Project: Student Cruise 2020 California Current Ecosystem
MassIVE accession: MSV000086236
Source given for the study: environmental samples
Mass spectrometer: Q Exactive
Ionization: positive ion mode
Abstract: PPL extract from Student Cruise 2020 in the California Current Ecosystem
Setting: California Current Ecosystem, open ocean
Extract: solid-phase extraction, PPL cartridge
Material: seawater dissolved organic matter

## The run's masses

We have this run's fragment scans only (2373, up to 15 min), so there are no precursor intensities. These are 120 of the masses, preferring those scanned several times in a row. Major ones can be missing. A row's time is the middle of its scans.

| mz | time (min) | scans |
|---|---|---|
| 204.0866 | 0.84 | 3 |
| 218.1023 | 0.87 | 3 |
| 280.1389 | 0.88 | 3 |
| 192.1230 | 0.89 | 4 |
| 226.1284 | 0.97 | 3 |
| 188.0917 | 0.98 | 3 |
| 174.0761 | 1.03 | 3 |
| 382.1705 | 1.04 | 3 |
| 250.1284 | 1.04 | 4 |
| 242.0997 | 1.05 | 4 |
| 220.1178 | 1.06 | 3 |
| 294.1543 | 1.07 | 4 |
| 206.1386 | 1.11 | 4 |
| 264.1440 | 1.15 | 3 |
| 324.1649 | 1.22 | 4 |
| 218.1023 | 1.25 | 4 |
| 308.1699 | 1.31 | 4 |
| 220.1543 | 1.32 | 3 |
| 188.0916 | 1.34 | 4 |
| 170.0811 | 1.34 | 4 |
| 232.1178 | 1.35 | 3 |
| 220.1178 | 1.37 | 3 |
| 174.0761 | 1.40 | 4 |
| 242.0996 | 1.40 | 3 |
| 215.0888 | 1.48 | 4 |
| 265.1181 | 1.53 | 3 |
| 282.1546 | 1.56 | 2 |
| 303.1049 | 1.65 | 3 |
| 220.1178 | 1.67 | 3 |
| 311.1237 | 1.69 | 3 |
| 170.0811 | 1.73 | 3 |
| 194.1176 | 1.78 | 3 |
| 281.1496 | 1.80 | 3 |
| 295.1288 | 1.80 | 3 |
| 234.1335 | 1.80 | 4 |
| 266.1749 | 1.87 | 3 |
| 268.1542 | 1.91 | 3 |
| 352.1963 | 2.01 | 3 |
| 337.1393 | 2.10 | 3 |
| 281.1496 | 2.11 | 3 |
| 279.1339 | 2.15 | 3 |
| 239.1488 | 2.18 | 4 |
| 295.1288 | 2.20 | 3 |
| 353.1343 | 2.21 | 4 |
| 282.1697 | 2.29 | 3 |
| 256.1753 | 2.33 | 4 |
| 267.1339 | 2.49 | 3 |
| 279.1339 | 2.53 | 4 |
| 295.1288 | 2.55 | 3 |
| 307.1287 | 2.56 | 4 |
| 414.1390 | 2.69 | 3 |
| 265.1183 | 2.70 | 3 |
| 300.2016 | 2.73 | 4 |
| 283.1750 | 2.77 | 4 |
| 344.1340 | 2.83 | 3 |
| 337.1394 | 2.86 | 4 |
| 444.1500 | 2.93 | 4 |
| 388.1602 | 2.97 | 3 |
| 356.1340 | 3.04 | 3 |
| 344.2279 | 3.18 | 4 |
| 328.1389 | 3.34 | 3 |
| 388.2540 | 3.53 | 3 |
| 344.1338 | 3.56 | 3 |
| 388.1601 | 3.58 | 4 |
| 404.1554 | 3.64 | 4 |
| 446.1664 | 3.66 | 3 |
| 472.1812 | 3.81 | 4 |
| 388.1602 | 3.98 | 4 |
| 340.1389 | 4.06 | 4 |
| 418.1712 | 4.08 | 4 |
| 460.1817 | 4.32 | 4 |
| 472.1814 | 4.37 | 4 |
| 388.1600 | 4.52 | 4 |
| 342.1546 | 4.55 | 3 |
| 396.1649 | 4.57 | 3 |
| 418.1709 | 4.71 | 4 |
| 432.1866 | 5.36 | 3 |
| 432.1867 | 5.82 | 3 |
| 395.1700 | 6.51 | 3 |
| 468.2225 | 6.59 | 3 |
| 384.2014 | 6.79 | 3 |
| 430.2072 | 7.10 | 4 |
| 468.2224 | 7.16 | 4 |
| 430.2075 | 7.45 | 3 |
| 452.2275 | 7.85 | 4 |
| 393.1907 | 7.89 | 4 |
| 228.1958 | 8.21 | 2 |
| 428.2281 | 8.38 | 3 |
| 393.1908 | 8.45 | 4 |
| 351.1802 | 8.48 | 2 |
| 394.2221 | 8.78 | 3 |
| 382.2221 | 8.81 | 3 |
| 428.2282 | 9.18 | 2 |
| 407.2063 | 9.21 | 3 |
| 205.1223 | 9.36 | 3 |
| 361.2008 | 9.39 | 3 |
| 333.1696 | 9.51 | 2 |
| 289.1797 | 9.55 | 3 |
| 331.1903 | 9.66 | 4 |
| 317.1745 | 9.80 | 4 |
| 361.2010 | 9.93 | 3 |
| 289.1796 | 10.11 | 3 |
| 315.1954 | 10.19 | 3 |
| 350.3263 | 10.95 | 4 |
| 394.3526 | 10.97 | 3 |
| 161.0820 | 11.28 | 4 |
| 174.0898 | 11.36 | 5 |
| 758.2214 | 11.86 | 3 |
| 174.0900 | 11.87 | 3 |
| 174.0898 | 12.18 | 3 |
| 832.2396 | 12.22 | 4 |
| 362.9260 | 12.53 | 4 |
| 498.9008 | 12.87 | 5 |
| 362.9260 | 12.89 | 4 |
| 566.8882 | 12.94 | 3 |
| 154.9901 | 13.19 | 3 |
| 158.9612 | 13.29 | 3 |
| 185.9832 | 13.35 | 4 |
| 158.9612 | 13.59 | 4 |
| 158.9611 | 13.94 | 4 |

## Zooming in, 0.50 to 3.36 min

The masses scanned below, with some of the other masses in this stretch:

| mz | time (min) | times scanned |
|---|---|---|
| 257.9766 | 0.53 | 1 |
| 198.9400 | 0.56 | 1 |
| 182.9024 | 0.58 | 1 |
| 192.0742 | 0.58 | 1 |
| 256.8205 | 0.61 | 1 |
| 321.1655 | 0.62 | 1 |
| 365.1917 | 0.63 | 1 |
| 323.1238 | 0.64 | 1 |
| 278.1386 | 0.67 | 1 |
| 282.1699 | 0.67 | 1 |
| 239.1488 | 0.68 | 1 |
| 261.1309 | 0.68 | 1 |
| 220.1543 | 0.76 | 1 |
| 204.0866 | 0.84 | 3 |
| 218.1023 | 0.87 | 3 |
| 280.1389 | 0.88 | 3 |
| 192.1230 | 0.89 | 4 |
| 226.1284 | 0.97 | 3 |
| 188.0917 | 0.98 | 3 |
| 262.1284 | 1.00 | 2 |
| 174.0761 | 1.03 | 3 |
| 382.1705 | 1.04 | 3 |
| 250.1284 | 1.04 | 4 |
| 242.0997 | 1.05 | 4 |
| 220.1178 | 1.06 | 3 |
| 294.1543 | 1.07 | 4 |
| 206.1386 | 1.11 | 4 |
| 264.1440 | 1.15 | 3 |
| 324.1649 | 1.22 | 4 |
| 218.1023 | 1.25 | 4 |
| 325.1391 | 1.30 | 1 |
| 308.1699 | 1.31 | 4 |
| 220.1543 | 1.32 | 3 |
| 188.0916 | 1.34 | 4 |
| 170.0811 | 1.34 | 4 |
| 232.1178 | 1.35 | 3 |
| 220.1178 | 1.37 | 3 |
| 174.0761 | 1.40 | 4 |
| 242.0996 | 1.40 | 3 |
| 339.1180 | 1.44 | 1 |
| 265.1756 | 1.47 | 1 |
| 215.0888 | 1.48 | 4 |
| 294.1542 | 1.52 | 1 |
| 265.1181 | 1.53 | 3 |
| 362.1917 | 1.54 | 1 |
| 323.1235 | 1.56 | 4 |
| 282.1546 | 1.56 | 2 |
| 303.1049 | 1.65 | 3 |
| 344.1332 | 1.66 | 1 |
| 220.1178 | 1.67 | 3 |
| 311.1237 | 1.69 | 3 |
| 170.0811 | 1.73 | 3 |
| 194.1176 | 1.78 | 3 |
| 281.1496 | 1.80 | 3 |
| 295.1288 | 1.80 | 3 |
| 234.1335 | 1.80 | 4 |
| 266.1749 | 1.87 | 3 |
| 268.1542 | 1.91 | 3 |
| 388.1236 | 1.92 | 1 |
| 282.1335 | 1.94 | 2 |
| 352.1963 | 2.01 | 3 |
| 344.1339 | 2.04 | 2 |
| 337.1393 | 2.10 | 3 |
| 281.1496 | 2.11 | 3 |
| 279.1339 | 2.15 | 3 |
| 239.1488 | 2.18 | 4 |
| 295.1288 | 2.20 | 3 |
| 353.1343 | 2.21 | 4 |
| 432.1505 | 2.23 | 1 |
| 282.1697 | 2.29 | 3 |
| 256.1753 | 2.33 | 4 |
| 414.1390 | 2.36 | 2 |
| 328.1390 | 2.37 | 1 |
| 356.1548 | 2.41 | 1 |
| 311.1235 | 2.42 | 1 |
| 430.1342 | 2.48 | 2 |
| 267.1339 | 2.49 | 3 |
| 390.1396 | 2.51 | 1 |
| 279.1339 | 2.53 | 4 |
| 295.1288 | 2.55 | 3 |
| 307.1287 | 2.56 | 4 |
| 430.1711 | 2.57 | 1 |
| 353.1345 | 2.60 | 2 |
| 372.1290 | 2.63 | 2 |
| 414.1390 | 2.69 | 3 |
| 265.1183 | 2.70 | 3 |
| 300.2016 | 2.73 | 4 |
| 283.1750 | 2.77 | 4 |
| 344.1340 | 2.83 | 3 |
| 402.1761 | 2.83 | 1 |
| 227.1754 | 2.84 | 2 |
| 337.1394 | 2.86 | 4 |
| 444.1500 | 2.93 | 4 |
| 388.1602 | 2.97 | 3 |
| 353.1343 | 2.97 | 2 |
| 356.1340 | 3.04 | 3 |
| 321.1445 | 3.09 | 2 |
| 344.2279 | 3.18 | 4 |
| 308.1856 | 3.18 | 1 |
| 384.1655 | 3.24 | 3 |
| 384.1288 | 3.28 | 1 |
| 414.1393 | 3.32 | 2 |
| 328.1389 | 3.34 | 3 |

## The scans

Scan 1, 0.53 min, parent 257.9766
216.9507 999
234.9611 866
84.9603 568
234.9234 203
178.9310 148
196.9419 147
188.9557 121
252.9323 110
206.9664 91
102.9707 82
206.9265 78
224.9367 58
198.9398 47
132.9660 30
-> Reads as inorganic or metal-containing ion.

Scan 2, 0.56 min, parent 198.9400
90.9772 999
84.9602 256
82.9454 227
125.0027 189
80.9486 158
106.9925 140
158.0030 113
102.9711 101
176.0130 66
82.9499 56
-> Reads as inorganic or metal-containing ion.

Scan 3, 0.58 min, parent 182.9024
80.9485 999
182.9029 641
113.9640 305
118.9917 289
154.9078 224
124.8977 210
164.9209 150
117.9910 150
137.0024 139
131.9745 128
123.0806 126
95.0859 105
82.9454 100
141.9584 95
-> Precursor loses CO to 154.9078.

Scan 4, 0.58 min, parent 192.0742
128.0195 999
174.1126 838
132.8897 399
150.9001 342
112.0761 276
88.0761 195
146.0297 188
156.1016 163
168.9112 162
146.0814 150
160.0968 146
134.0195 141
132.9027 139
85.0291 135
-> Composition C7H11N3NaO2+; not identified further. This ion alone may not settle the call.

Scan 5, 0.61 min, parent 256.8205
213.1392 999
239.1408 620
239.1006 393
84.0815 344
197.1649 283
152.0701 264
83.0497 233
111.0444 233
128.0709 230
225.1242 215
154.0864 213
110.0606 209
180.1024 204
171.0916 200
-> Unassigned.

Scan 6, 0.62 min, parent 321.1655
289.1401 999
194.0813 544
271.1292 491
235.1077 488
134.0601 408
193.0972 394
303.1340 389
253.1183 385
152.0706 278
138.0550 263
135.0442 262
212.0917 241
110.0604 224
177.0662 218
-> Ion C13H25N2O7+, likely [M+H]+ of C13H24N2O7; structure open.
Peak assignments: 110.0604 C6H8NO+ | 134.0601 C8H8NO+ | 135.0442 C8H7O2+ | 138.0550 C7H8NO2+ | 152.0706 C8H10NO2+ | 193.0972 C10H13N2O2+ | 194.0813 C10H12NO3+ | 212.0917 C10H14NO4+ | 235.1077 C12H15N2O3+ | 253.1183 C12H17N2O4+ | 271.1292 C12H19N2O5+ | 289.1401 C12H21N2O6+ loss of CH4O

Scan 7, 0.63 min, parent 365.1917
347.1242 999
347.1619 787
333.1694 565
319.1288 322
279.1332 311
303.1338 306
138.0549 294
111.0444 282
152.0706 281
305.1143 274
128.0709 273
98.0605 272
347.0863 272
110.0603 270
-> Ion formula probably C15H29N2O8+. This ion alone may not settle the call.

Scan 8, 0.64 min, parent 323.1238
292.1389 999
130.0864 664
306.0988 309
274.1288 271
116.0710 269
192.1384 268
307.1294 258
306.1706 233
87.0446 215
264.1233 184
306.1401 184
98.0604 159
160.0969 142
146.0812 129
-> Precursor loses NH3 to 306.0988. By mass alone: 160.0969 C7H14NO3+, 146.0812 C6H12NO3+, 130.0864 C6H12NO2+, 116.0710 C5H10NO2+, 98.0604 C5H8NO+, 87.0446 C4H7O2+.

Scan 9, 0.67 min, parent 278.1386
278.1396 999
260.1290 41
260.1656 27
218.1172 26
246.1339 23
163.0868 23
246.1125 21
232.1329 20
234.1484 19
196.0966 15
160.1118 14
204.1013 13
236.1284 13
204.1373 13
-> Ion C15H20NO4+, likely [M+H]+ of C15H19NO4; structure open.
Peak assignments: 160.1118 C11H14N+ | 196.0966 C10H14NO3+ loss of C5H6O | 218.1172 C13H16NO2+ loss of C2H4O2 | 232.1329 C14H18NO2+ loss of CH2O2 | 236.1284 C13H18NO3+ loss of C2H2O | 246.1125 C14H16NO3+ loss of CH4O | 260.1290 C15H18NO3+ loss of H2O | 278.1396 C15H20NO4+ (precursor)

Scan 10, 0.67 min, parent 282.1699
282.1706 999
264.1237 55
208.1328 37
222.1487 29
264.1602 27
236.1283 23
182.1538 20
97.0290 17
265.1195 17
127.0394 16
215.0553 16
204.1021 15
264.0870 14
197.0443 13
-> Composition C15H24NO4+; not identified further.
Peak assignments: 97.0290 C5H5O2+ | 127.0394 C6H7O3+ | 182.1538 C11H20NO+ | 204.1021 C12H14NO2+ | 208.1328 C12H18NO2+ loss of C3H6O2 | 222.1487 C13H20NO2+ loss of C2H4O2 | 236.1283 C13H18NO3+ loss of C2H6O | 264.1602 C15H22NO3+ loss of H2O | 282.1706 C15H24NO4+ (precursor)

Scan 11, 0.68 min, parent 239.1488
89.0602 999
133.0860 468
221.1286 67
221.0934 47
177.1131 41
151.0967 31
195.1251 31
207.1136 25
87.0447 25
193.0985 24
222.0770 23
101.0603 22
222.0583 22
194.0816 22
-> [M+H]+ of C10H22O6, probably pentaethylene glycol, OCCOCCOCCOCCOCCO.
Peak assignments: 89.0602 C4H9O2+ (*CCOCCO) | 133.0860 C6H13O3+ (*CCOCCOCCO) | 177.1131 C8H17O4+ (*CCOCCOCCOCCO)
Ranked candidates for C10H22O6 [M+H]+: 0.78 pentaethylene glycol, OCCOCCOCCOCCOCCO | 0.22 something else

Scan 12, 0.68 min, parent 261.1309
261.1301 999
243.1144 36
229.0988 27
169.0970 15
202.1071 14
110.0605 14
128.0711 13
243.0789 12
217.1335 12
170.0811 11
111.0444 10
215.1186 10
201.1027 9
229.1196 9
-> Appears at about the same time as scan 11, and the two masses fit one molecule, C10H22O6, as [M+H]+ there and [M+Na]+ here. The ion is then C10H22NaO6+.

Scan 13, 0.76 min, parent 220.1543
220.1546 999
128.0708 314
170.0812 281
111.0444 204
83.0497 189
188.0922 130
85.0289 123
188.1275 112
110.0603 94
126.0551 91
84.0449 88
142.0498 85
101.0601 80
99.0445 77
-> Ion C10H22NO4+, likely [M+H]+ of C10H21NO4; structure open.
Peak assignments: 83.0497 C5H7O+ | 84.0449 C4H6NO+ | 85.0289 C4H5O2+ | 99.0445 C5H7O2+ | 101.0601 C5H9O2+ | 110.0603 C6H8NO+ | 111.0444 C6H7O2+ | 220.1546 C10H22NO4+ (precursor)

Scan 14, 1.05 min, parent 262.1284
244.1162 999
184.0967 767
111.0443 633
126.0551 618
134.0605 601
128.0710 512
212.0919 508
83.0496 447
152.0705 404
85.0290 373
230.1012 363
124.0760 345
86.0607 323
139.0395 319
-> Ion C11H20NO6+, likely [M+H]+ of C11H19NO6; structure open.
Peak assignments: 83.0496 C5H7O+ | 85.0290 C4H5O2+ | 86.0607 C4H8NO+ | 111.0443 C6H7O2+ | 124.0760 C7H10NO+ | 126.0551 C6H8NO2+ | 128.0710 C6H10NO2+ | 134.0605 C8H8NO+ | 139.0395 C7H7O3+ | 152.0705 C8H10NO2+ | 184.0967 C9H14NO3+ loss of C2H6O3 | 212.0919 C10H14NO4+

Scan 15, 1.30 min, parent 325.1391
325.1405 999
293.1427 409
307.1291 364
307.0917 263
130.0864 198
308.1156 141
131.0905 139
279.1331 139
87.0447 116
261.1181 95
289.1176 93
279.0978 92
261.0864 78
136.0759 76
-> Ion formula probably C15H21N2O6+.
Peak assignments: 87.0447 C4H7O2+ | 130.0864 C6H12NO2+ | 136.0759 C8H10NO+ | 279.0978 C13H15N2O5+ loss of C2H6O | 307.1291 C15H19N2O5+ loss of H2O | 325.1405 C15H21N2O6+ (precursor)

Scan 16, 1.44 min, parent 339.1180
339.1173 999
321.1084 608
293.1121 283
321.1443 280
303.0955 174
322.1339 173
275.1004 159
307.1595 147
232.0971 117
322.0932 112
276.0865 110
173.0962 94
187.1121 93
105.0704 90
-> Precursor loses NH3 to 322.0932, H2O to 321.1084. By mass alone: 173.0962 C12H13O+, 105.0704 C8H9+.

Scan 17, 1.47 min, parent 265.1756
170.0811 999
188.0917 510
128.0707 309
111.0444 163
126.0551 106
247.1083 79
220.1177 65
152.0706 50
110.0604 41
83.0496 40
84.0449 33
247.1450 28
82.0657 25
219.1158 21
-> Ion C11H25N2O5+, likely [M+NH4]+ of C11H21NO5; structure open.
Peak assignments: 83.0496 C5H7O+ | 110.0604 C6H8NO+ | 111.0444 C6H7O2+ | 126.0551 C6H8NO2+ | 128.0707 C6H10NO2+ | 152.0706 C8H10NO2+ | 170.0811 C8H12NO3+ | 188.0917 C8H14NO4+ | 220.1177 C9H18NO5+ loss of C2H7N

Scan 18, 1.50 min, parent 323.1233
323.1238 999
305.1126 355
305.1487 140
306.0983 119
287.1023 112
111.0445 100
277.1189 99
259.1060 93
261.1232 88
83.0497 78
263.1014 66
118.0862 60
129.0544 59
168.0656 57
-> Composition C15H19N2O6+; not identified further.
Peak assignments: 83.0497 C5H7O+ | 111.0445 C6H7O2+ | 118.0862 C5H12NO2+ | 129.0544 C6H9O3+ | 168.0656 C8H10NO3+ | 259.1060 C11H17NO6+• | 261.1232 C14H17N2O3+ loss of CH2O3 | 277.1189 C14H17N2O4+ loss of CH2O2 | 306.0983 C15H16NO6+ loss of NH3 | 323.1238 C15H19N2O6+ (precursor)

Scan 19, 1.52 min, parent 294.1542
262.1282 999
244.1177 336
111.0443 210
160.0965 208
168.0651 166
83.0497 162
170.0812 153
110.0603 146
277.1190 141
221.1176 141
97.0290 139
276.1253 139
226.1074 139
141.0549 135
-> Ion C12H24NO7+, likely [M+H]+ of C12H23NO7; structure open.
Peak assignments: 83.0497 C5H7O+ | 97.0290 C5H5O2+ | 110.0603 C6H8NO+ | 111.0443 C6H7O2+ | 141.0549 C7H9O3+ | 160.0965 C7H14NO3+ | 226.1074 C11H16NO4+ | 244.1177 C11H18NO5+

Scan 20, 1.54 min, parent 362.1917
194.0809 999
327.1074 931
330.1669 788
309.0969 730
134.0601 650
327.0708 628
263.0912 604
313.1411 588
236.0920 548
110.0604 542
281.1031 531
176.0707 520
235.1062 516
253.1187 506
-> Precursor loses CH4O to 330.1669. By mass alone: 134.0601 C8H8NO+, 110.0604 C6H8NO+.

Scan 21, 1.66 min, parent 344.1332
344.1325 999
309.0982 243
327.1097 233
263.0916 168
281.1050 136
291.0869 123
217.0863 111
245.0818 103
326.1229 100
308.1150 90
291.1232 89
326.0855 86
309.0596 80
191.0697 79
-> Precursor loses H2O to 326.1229, H2O + NH3 to 309.0982.

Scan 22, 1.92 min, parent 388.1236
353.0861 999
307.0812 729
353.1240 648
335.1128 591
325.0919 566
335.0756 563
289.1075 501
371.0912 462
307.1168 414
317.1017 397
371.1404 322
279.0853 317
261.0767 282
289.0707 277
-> Ion C16H22NO10+, likely [M+NH4]+ of C16H18O10; structure open.

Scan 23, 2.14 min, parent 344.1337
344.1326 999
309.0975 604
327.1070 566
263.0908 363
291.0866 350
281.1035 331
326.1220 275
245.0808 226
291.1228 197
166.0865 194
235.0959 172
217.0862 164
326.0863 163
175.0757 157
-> Precursor loses H2O + NH3 to 309.0975.

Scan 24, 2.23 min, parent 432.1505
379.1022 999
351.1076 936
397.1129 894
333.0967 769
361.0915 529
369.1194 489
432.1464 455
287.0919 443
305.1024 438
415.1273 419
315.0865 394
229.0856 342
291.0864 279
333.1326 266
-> Ion C18H26NO11+, likely [M+NH4]+ of C18H22O11; structure open.
Peak assignments: 229.0856 C14H13O3+ | 287.0919 C16H15O5+ | 291.0864 C15H15O6+ | 305.1024 C16H17O6+ | 315.0865 C17H15O6+ | 351.1076 C17H19O8+ | 369.1194 C17H21O9+ loss of CH5NO2 | 397.1129 C18H21O10+ loss of H2O + NH3 | 432.1464 C18H26NO11+ (precursor)

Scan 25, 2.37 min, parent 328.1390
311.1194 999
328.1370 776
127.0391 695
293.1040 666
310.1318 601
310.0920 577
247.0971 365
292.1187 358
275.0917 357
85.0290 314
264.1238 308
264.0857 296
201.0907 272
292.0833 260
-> Precursor loses H2O + NH3 to 293.1040, 2 H2O to 292.1187, CH2O2 + H2O to 264.1238. By mass alone: 127.0391 C6H7O3+, 85.0290 C4H5O2+.

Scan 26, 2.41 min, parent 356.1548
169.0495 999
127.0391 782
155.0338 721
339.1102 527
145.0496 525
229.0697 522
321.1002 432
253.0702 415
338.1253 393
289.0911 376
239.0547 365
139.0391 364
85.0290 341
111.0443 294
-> Ion C13H26NO10+, likely [M+NH4]+ of C13H22O10; structure open.
Peak assignments: 85.0290 C4H5O2+ | 111.0443 C6H7O2+ | 127.0391 C6H7O3+ | 139.0391 C7H7O3+ | 145.0496 C6H9O4+ | 155.0338 C7H7O4+ | 169.0495 C8H9O4+ | 239.0547 C11H11O6+

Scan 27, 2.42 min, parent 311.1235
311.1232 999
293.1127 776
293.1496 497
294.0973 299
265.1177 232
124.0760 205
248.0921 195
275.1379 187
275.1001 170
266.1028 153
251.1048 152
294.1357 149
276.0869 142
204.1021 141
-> Ion C14H19N2O6+, likely [M+H]+ of C14H18N2O6; structure open.

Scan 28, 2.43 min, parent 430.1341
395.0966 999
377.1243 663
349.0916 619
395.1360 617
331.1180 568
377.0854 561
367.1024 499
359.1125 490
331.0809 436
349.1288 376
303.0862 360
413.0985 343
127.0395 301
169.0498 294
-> Ion C18H24NO11+, likely [M+NH4]+ of C18H20O11; structure open.

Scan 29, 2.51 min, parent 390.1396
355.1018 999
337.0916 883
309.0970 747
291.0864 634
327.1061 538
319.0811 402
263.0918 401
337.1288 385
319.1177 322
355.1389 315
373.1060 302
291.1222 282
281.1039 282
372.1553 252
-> Ion C16H24NO10+, likely [M+NH4]+ of C16H20O10; structure open.
Peak assignments: 263.0918 C14H15O5+ | 291.0864 C15H15O6+ | 309.0970 C15H17O7+

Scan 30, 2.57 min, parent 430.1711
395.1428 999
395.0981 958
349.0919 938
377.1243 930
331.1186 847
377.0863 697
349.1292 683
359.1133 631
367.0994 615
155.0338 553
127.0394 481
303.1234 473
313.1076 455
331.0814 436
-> Ion C19H28NO10+, likely [M+NH4]+ of C19H24O10; structure open.
Peak assignments: 127.0394 C6H7O3+ | 155.0338 C7H7O4+ | 303.1234 C17H19O5+ | 313.1076 C18H17O5+ | 331.0814 C17H15O7+ | 331.1186 C18H19O6+ | 349.0919 C17H17O8+ | 349.1292 C18H21O7+ | 359.1133 C19H19O7+ | 377.1243 C19H21O8+ loss of 2 H2O + NH3

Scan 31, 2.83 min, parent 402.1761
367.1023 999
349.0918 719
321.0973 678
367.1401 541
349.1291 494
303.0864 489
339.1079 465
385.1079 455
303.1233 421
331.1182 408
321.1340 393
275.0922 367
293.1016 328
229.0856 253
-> Ion C18H28NO9+, likely [M+NH4]+ of C18H24O9; structure open.
Peak assignments: 275.0922 C15H15O5+ | 303.0864 C16H15O6+ | 303.1233 C17H19O5+ | 321.0973 C16H17O7+ | 321.1340 C17H21O6+ | 331.1182 C18H19O6+ | 339.1079 C16H19O8+ | 349.1291 C18H21O7+ loss of 2 H2O + NH3 | 367.1401 C18H23O8+ loss of H2O + NH3

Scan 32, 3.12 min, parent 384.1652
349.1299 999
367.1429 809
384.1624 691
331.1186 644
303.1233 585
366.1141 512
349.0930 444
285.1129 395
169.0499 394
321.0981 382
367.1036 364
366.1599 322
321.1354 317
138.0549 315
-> Precursor loses H2O + NH3 to 349.1299. By mass alone: 169.0499 C8H9O4+, 138.0549 C7H8NO2+.

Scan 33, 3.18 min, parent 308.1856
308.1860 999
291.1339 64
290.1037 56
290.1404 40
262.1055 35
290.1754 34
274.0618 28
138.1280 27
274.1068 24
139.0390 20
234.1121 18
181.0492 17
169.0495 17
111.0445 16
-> Ion formula probably C17H26NO4+. This scan alone may not settle the call.

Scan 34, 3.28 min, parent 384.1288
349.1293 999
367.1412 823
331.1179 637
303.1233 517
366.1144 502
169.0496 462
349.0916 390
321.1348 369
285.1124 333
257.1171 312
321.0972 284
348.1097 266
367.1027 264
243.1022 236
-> Ion formula probably C17H22NO9+.

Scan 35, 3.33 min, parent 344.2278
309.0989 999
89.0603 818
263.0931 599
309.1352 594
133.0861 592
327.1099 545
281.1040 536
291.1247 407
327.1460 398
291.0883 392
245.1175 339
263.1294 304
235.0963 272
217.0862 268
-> Composition C14H34NO8+; not identified further. This scan alone may not settle the call. Some main peaks are unassigned, so the spectrum may be mixed.

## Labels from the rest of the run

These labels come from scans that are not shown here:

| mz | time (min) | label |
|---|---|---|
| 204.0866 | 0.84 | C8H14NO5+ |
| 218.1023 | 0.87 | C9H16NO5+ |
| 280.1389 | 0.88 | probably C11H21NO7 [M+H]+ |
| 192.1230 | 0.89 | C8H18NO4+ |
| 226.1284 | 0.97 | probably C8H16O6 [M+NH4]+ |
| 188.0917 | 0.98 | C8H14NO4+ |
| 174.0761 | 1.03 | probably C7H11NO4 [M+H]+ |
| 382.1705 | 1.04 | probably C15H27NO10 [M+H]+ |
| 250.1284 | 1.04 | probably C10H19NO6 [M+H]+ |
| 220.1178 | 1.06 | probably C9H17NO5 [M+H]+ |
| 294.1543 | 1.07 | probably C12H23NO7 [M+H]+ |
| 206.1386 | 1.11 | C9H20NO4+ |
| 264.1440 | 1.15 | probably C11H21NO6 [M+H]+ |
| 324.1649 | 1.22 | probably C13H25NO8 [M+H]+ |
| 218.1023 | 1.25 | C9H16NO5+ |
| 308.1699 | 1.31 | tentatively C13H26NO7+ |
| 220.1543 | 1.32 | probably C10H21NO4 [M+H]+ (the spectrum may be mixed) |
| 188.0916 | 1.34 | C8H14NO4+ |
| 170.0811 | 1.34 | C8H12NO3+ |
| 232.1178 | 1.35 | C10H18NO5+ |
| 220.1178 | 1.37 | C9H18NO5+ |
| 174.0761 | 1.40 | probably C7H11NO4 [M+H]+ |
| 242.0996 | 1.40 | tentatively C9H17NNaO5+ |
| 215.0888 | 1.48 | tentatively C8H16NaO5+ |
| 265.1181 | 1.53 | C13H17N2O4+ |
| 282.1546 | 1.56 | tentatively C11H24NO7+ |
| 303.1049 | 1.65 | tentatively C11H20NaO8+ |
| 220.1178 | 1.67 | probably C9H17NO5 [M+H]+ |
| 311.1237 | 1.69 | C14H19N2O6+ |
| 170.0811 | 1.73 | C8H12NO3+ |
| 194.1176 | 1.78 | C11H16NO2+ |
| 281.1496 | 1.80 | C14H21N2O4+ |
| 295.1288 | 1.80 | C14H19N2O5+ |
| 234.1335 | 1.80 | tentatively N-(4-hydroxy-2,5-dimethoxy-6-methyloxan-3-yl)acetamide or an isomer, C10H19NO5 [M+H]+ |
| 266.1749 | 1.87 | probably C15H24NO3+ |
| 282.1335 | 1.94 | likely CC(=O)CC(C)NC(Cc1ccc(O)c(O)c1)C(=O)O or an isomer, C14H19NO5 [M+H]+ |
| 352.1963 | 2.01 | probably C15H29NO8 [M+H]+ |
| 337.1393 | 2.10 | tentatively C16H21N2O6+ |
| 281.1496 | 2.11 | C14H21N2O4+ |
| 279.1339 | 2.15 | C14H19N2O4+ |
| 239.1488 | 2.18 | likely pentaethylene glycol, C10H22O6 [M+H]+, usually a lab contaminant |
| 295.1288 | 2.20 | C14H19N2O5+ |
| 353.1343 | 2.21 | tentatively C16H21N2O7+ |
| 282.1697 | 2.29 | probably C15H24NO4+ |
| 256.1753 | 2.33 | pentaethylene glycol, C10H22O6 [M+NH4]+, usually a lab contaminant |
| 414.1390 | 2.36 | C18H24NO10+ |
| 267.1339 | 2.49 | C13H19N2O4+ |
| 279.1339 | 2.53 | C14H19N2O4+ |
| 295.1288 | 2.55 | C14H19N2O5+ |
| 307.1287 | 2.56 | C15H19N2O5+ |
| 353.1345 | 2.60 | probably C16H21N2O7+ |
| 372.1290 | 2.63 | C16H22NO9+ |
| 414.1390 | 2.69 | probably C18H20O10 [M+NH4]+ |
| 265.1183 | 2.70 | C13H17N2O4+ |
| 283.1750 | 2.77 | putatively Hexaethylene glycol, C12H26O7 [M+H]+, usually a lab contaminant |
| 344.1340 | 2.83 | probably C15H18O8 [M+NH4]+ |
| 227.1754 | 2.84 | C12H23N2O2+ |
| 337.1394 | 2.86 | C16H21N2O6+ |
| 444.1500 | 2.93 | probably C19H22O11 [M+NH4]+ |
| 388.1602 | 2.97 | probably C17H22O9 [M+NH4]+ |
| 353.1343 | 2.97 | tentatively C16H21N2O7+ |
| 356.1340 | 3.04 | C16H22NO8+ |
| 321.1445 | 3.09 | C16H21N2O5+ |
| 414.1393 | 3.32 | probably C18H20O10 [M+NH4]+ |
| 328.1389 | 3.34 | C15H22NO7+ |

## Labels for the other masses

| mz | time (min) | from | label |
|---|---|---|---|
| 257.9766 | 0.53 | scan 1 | probably an inorganic or metal-containing ion |
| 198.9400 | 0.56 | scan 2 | probably an inorganic or metal-containing ion |
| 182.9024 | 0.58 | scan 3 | unlabelled |
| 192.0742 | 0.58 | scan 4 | probably C7H11N3NaO2+ |
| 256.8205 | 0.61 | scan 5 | unlabelled |
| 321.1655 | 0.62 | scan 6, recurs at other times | probably C13H24N2O7 [M+H]+ (perhaps background, or a peak's tail) |
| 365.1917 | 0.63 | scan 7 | tentatively C15H29N2O8+ |
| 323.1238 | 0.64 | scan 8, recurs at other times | unlabelled (perhaps background, or a peak's tail) |
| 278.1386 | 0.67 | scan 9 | probably C15H19NO4 [M+H]+ |
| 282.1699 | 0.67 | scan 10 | C15H24NO4+ |
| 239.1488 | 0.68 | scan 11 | likely pentaethylene glycol, C10H22O6 [M+H]+, usually a lab contaminant |
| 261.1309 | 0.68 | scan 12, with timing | probably [M+Na]+ of the molecule that gives 239.1488 (likely pentaethylene glycol), usually a lab contaminant |
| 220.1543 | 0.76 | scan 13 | probably C10H21NO4 [M+H]+ |
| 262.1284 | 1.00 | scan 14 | probably C11H19NO6 [M+H]+ |
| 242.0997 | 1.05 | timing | probably [M+Na]+ of the molecule that gives 220.1178 (C9H17NO5) |
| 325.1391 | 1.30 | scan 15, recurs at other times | tentatively C15H21N2O6+ (perhaps background, or a peak's tail) |
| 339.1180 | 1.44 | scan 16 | unlabelled |
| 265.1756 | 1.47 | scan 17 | probably C11H21NO5 [M+NH4]+ |
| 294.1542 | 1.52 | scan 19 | probably C12H23NO7 [M+H]+ |
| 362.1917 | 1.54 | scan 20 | unlabelled |
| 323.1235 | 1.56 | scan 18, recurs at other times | C15H19N2O6+ (perhaps background, or a peak's tail) |
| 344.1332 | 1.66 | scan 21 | unlabelled |
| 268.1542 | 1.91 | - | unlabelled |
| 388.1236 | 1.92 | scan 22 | probably C16H18O10 [M+NH4]+ |
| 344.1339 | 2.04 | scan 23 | unlabelled |
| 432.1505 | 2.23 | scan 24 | probably C18H22O11 [M+NH4]+ |
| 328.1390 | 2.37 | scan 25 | unlabelled |
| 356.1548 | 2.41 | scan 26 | probably C13H22O10 [M+NH4]+ |
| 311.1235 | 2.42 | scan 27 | probably C14H18N2O6 [M+H]+ |
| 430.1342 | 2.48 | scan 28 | probably C18H20O11 [M+NH4]+ |
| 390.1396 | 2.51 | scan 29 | probably C16H20O10 [M+NH4]+ |
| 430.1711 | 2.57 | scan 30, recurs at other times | probably C19H24O10 [M+NH4]+ (perhaps background, or a peak's tail) |
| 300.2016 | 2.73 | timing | probably [M+NH4]+ of the molecule that gives 283.1750 (putatively Hexaethylene glycol), usually a lab contaminant |
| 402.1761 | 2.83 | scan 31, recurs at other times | probably C18H24O9 [M+NH4]+ (perhaps background, or a peak's tail) |
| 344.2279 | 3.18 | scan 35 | probably C14H34NO8+ (the spectrum may be mixed), in a PEG-type series, so probably a contaminant |
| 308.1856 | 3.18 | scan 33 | tentatively C17H26NO4+ |
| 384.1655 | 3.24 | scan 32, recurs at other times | unlabelled (perhaps background, or a peak's tail) |
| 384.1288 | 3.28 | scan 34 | tentatively C17H22NO9+ |

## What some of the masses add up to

- At 0.68 min, 2 masses probably come from one molecule, likely pentaethylene glycol (C10H22O6), usually a lab contaminant: 239.1488 [M+H]+ and 261.1309 [M+Na]+.
- At 1.06 min, 2 masses probably come from one molecule, C9H17NO5: 220.1178 [M+H]+ and 242.0997 [M+Na]+.
- At 2.77 min, 2 masses probably come from one molecule, putatively Hexaethylene glycol (C12H26O7), usually a lab contaminant: 283.1750 [M+H]+ and 300.2016 [M+NH4]+.